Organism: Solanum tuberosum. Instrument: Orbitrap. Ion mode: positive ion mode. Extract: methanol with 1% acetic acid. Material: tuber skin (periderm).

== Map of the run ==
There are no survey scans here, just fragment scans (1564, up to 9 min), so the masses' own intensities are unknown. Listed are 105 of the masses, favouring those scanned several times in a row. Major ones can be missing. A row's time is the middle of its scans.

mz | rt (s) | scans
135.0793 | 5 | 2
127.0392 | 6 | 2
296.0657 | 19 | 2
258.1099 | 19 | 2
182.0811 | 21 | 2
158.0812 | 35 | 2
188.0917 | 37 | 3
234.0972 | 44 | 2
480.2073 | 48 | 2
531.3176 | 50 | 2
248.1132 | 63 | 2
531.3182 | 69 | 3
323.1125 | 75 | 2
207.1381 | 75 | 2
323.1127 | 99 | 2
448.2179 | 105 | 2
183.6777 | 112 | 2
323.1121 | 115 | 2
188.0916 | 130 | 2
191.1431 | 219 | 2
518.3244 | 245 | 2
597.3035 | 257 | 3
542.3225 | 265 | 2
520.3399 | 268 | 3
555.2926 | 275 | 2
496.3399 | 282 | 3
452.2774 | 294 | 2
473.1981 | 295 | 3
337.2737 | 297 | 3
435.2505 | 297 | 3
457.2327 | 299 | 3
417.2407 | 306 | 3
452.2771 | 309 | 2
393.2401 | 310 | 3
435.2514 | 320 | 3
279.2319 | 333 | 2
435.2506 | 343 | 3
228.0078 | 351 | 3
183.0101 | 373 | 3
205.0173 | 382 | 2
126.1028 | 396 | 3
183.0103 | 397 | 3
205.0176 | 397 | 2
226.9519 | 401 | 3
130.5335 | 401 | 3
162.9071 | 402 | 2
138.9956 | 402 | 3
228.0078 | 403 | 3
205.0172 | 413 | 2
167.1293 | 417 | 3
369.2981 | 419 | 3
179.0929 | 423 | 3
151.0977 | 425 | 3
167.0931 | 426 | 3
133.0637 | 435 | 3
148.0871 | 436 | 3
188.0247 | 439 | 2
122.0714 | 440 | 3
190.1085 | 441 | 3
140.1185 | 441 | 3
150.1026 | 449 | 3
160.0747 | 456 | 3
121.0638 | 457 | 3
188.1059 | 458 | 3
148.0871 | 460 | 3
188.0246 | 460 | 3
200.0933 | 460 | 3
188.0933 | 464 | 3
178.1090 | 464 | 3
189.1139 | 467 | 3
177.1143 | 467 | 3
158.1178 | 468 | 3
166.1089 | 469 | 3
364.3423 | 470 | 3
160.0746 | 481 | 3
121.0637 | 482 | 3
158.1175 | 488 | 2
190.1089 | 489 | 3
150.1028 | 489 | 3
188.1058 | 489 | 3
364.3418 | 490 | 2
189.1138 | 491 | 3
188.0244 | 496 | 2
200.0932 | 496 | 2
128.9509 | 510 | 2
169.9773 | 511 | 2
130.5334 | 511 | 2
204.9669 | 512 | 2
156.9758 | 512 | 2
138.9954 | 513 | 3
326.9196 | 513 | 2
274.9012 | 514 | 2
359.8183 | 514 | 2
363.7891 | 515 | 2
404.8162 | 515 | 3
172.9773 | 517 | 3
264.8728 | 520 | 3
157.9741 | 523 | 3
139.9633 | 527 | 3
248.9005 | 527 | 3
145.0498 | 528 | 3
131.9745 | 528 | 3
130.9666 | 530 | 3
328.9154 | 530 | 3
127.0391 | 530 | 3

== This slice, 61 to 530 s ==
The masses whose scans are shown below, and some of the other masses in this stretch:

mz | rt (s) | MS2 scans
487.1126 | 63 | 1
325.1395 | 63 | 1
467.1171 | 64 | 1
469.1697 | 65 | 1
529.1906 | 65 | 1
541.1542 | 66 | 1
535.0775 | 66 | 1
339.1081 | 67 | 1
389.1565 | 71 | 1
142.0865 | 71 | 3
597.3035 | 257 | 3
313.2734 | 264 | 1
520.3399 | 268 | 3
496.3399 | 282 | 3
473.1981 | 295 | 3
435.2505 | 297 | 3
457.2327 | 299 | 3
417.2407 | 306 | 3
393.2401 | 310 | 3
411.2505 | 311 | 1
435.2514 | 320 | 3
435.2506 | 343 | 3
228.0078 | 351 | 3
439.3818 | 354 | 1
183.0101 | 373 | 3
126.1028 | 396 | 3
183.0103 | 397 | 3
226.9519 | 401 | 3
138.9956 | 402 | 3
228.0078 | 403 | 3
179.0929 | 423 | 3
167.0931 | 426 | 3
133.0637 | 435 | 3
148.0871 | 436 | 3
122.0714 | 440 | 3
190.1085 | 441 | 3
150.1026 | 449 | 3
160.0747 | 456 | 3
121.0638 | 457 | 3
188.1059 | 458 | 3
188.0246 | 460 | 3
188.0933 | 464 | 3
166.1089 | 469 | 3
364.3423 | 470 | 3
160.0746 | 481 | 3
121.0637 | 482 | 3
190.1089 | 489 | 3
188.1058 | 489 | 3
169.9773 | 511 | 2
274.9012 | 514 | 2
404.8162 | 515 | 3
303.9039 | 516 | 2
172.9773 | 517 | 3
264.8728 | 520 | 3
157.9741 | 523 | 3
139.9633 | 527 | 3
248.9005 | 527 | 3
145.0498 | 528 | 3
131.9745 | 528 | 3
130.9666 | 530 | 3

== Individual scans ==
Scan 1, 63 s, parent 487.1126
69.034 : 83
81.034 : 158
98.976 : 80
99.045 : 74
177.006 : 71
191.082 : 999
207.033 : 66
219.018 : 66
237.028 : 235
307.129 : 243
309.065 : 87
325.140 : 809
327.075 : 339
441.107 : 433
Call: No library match. Formula candidates: C18H23N4O10S+ 0.15. Neutral losses: CH2O2 to 441.107. Fragments with one fitting formula: 99.045 C5H7O2+, 81.034 C5H5O+, 69.034 C4H5O+.

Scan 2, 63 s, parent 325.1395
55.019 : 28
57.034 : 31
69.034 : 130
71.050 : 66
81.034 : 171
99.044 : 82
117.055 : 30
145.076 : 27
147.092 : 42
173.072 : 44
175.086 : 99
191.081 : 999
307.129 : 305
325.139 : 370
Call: Likely Quinoxalinedione + 2Methyl +, Cc1cc2[nH]c(=O)c(=O)n(CC(O)C(O)C(O)CO)c2cc1C (C15H20N2O6, [M+H]+). Estimated probability 0.84. Likely class: Diazanaphthalenes.
Candidates for C15H20N2O6 [M+H]+, with the chance of each: Quinoxalinedione + 2Methyl +, Cc1cc2[nH]c(=O)c(=O)n(CC(O)C(O)C(O)CO)c2cc1C: 0.84; something else: 0.16
Annotated peaks: m/z 69.034 C4H5O+; m/z 71.050 C4H7O+; m/z 81.034 C5H5O+; m/z 99.044 C5H7O2+; m/z 147.092 C9H11N2+; m/z 173.072 C10H9N2O+; m/z 175.086 C10H11N2O+; m/z 191.081 C10H11N2O2+; m/z 307.129 C15H19N2O5+ (H2O lost); m/z 325.139 C15H21N2O6+ (precursor)

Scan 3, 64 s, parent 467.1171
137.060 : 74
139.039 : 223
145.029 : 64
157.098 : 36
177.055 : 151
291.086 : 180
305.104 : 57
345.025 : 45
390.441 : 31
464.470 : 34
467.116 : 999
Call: Best ion formula, uncertain: C19H24NaO12+. Another ion of the same compound would help confirm this. Estimated probability 0.54.
Annotated peaks: m/z 137.060 C8H9O2+; m/z 139.039 C7H7O3+; m/z 145.029 C9H5O2+; m/z 177.055 C10H9O3+; m/z 305.104 C16H17O6+; m/z 467.116 C19H24NaO12+ (precursor)

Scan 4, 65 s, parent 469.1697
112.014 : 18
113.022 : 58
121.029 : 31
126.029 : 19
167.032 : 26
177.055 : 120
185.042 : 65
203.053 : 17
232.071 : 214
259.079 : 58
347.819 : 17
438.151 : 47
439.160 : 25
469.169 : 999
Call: Tentatively COc1cc(C=CCO)cc(OC)c1OC(CO)COC1OC(CO)C(O)C(O)C1O or a related isomer (C20H30O11, [M+Na]+). Estimated probability 0.66. Likely class: Organooxygen compounds.
Annotated peaks: m/z 113.022 C3H6NaO3+; m/z 121.029 C7H5O2+; m/z 167.032 C6H8NaO4+; m/z 177.055 C10H9O3+; m/z 185.042 C6H10NaO5+; m/z 203.053 C6H12NaO6+; m/z 232.071 C11H13NaO4+•; m/z 259.079 C9H16NaO7+; m/z 438.151 C19H27NaO10+•; m/z 439.160 C19H28NaO10+ (CH2O lost); m/z 469.169 C20H30NaO11+ (precursor)

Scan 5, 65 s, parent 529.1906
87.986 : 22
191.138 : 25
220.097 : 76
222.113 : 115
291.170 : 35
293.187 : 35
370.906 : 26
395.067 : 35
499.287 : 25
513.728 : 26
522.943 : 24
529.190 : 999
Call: Ion formula C22H34NaO13+; adduct and structure open. Another ion of the same compound would help confirm this.

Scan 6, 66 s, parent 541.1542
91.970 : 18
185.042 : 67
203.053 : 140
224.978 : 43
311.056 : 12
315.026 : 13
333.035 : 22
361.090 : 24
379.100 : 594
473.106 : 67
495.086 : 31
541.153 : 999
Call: Ion C22H30NaO14+, likely [M+Na]+ of C22H30O14; structure open. Estimated probability 0.95.
Candidates for C22H30O14 [M+Na]+, with the chance of each: Arillatose B, COc1cc(C=CC(=O)OCC2OC(OC3(CO)OC(CO)C(O)C3O)C(O)C(O)C2O)ccc1O: 0.17; COc1cc(C=CC(=O)OCC2OC(CO)(OC3OC(CO)C(O)C(O)C3O)C(O)C2O)ccc1O: 0.06; Sibiricose A5, COc1cc(C=CC(=O)OC2C(O)C(CO)OC2(CO)OC2OC(CO)C(O)C(O)C2O)ccc1O: 0.05; something else: 0.72
Annotated peaks: m/z 185.042 C6H10NaO5+; m/z 203.053 C6H12NaO6+; m/z 361.090 C16H18NaO8+; m/z 379.100 C16H20NaO9+; m/z 541.153 C22H30NaO14+ (precursor)

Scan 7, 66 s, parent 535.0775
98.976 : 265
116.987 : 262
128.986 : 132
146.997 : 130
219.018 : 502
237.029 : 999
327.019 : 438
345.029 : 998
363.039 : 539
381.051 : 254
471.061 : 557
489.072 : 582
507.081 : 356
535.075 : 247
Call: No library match. No confident formula. Neutral losses: CO to 507.081, CH2O2 to 489.072, CH2O2 + H2O to 471.061.

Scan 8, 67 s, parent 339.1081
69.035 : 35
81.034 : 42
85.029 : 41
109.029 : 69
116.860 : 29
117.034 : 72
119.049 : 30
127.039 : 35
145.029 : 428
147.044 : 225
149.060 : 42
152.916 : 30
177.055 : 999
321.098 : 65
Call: Tentatively HY-N2723, COc1cc(C=CC(=O)OCC2OC(O)C(O)C(O)C2O)ccc1O or a related isomer (C16H20O9, [M+H-H2O]+). Estimated probability 0.51. Likely class: Cinnamic acids and derivatives.
Candidates for C16H20O9 [M+H-H2O]+, with the chance of each: HY-N2723, COc1cc(C=CC(=O)OCC2OC(O)C(O)C(O)C2O)ccc1O: 0.19; Feruloyl Hexoside, COc1cc(C=CC(=O)OC2OC(CO)C(O)C(O)C2O)ccc1O: 0.14; something else: 0.67
Annotated peaks: m/z 81.034 C5H5O+; m/z 85.029 C4H5O2+; m/z 109.029 C6H5O2+; m/z 117.034 C8H5O+; m/z 145.029 C9H5O2+; m/z 147.044 C9H7O2+; m/z 149.060 C9H9O2+; m/z 177.055 C10H9O3+; m/z 321.098 C16H17O7+ (H2O lost)

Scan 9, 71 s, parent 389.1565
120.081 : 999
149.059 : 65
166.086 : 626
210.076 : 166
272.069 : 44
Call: Tentatively O=C(NC(Cc1ccccc1)C(=O)O)OC1OC(CO)C(O)C(O)C1O or a related isomer (C16H21NO9, [M+NH4]+). Estimated probability 0.61. Likely class: Carboxylic acids and derivatives.
Annotated peaks: m/z 120.081 C8H10N+; m/z 149.059 C9H9O2+; m/z 166.086 C9H12NO2+; m/z 210.076 C10H12NO4+

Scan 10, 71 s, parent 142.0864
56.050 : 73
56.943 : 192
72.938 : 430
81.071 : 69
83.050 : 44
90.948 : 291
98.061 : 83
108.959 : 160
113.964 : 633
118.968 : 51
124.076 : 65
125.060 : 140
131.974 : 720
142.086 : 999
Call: Best ion formula, uncertain: C7H12NO2+. Much of the strong signal is not assigned to this ion.

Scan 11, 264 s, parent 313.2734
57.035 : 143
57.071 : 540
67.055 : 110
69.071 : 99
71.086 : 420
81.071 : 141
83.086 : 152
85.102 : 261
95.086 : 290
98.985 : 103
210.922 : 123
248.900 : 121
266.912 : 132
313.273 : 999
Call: Probably MG 16:0, C19H38O4, as [M+H-H2O]+. Estimated probability 0.88.
Annotated peaks: m/z 57.035 C3H5O+; m/z 57.071 C4H9+; m/z 67.055 C5H7+; m/z 69.071 C5H9+; m/z 71.086 C5H11+; m/z 81.071 C6H9+; m/z 83.086 C6H11+; m/z 85.102 C6H13+; m/z 95.086 C7H11+; m/z 313.273 C19H37O3+ (precursor)

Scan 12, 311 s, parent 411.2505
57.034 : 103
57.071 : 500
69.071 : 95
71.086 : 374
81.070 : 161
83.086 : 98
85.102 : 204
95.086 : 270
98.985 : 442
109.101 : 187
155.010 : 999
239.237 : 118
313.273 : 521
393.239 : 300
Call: Probably LPA 16:0, C19H39O7P, as [M+H]+. Estimated probability 0.80.
Annotated peaks: m/z 57.034 C3H5O+; m/z 57.071 C4H9+; m/z 69.071 C5H9+; m/z 71.086 C5H11+; m/z 81.070 C6H9+; m/z 83.086 C6H11+; m/z 85.102 C6H13+; m/z 95.086 C7H11+; m/z 98.985 H4O4P+; m/z 109.101 C8H13+; m/z 155.010 C3H8O5P+; m/z 239.237 C16H31O+; m/z 313.273 C19H37O3+ (H3PO4 lost); m/z 393.239 C19H38O6P+ (H2O lost)

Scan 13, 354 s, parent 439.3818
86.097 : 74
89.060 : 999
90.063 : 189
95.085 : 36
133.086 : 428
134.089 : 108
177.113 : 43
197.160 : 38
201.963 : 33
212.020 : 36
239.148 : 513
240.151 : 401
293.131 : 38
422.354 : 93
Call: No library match. No confident formula. Fragments with one fitting formula: 89.060 C4H9O2+, 86.097 C5H12N+.

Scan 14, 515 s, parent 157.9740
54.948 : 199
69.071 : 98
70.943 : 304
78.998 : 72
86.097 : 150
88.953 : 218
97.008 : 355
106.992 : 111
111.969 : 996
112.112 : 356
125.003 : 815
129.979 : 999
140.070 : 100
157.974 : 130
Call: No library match. No confident formula. Neutral losses: CO to 129.979, CH2O2 to 111.969.

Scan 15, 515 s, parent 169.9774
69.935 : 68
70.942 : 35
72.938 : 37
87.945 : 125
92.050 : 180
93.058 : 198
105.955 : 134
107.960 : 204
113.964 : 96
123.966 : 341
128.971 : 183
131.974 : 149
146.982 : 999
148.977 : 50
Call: Likely inorganic or metal-containing ion. Estimated probability 0.80.

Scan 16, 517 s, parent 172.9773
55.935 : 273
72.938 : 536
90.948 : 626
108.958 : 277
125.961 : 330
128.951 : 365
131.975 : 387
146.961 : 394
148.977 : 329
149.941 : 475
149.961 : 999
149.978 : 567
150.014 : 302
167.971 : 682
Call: Likely inorganic or metal-containing ion. Estimated probability 0.80.

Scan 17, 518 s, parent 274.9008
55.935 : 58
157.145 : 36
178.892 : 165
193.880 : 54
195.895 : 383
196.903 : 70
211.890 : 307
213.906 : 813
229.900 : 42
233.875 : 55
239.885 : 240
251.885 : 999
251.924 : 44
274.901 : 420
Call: Likely inorganic or metal-containing ion. Estimated probability 0.80.

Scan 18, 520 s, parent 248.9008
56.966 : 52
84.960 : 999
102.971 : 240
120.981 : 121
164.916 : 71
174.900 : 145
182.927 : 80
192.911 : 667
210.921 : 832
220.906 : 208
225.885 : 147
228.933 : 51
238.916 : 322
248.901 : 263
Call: Likely inorganic or metal-containing ion. Estimated probability 0.80.

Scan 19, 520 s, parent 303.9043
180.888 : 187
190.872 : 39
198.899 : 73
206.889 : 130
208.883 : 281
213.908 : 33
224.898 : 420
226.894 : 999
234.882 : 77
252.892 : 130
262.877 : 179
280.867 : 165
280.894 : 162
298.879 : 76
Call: Likely inorganic or metal-containing ion. Estimated probability 0.80.

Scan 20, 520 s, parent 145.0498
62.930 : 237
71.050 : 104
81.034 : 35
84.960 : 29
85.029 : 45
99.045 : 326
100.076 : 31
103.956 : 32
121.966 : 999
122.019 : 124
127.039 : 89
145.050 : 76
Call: Ion formula C6H9O4+; adduct and structure open. Much of the strong signal is not assigned to this ion.

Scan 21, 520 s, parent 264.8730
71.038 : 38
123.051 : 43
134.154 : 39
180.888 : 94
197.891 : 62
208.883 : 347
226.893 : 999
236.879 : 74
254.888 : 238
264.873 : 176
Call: Likely inorganic or metal-containing ion. Estimated probability 0.80.

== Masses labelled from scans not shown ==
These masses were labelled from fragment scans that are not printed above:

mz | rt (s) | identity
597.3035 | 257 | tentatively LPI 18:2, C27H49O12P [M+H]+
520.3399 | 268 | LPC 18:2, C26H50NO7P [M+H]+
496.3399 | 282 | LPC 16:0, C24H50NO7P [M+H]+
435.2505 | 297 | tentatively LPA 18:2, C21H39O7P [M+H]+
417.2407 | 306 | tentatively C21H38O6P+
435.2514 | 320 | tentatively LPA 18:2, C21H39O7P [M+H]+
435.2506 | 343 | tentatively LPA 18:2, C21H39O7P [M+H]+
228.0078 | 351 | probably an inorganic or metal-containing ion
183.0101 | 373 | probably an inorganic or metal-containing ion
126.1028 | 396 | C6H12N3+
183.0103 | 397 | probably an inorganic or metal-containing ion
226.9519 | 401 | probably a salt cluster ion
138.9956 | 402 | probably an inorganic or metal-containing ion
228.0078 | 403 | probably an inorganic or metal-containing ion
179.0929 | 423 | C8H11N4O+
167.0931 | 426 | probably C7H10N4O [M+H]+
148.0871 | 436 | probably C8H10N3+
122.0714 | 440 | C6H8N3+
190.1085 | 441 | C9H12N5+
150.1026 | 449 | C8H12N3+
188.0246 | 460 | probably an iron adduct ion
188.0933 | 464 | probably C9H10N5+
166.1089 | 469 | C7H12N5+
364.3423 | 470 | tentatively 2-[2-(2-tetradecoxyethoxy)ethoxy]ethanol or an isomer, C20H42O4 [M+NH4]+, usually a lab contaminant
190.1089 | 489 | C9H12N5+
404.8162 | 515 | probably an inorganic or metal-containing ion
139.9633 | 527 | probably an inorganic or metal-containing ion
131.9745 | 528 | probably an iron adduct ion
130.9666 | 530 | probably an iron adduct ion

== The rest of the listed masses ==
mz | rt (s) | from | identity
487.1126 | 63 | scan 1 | unassigned
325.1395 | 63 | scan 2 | likely Quinoxalinedione + 2Methyl +, C15H20N2O6 [M+H]+
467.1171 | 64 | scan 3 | tentatively C19H24NaO12+
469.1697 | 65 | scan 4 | tentatively COc1cc(C=CCO)cc(OC)c1OC(CO)COC1OC(CO)C(O)C(O)C1O or an isomer, C20H30O11 [M+Na]+
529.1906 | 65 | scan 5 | probably C22H34NaO13+
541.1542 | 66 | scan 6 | probably C22H30O14 [M+Na]+
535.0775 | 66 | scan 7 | unassigned
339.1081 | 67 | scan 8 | tentatively HY-N2723 or an isomer, C16H20O9 [M+H-H2O]+
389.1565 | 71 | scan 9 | tentatively O=C(NC(Cc1ccccc1)C(=O)O)OC1OC(CO)C(O)C(O)C1O or an isomer, C16H21NO9 [M+NH4]+
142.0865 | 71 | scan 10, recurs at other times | tentatively C7H12NO2+ (the spectrum may be mixed) (perhaps background, or a peak's tail)
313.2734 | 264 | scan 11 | likely MG 16:0, C19H38O4 [M+H-H2O]+
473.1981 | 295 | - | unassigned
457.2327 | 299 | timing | probably [M+Na]+ of the molecule that gives 435.2505 (tentatively LPA 18:2)
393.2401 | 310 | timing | probably [M+H-H2O]+ of the molecule that gives 411.2505 (likely LPA 16:0)
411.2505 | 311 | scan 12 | likely LPA 16:0, C19H39O7P [M+H]+
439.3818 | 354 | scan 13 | unassigned
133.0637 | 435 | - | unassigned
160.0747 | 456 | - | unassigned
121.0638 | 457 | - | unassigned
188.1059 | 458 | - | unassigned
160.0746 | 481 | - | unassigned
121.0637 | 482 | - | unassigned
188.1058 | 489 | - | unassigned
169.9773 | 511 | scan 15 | probably an inorganic or metal-containing ion
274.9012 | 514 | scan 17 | probably an inorganic or metal-containing ion
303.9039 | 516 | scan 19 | probably an inorganic or metal-containing ion
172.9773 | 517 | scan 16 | probably an inorganic or metal-containing ion
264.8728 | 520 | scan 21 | probably an inorganic or metal-containing ion
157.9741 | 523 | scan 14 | unassigned
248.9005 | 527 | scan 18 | probably an inorganic or metal-containing ion
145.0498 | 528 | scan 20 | probably C6H9O4+ (the spectrum may be mixed)

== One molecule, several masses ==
- At 297 s, 2 masses probably come from one molecule, tentatively LPA 18:2 (C21H39O7P): 435.2505 [M+H]+ and 457.2327 [M+Na]+.
- At 311 s, 2 masses probably come from one molecule, likely LPA 16:0 (C19H39O7P): 411.2505 [M+H]+ and 393.2401 [M+H-H2O]+.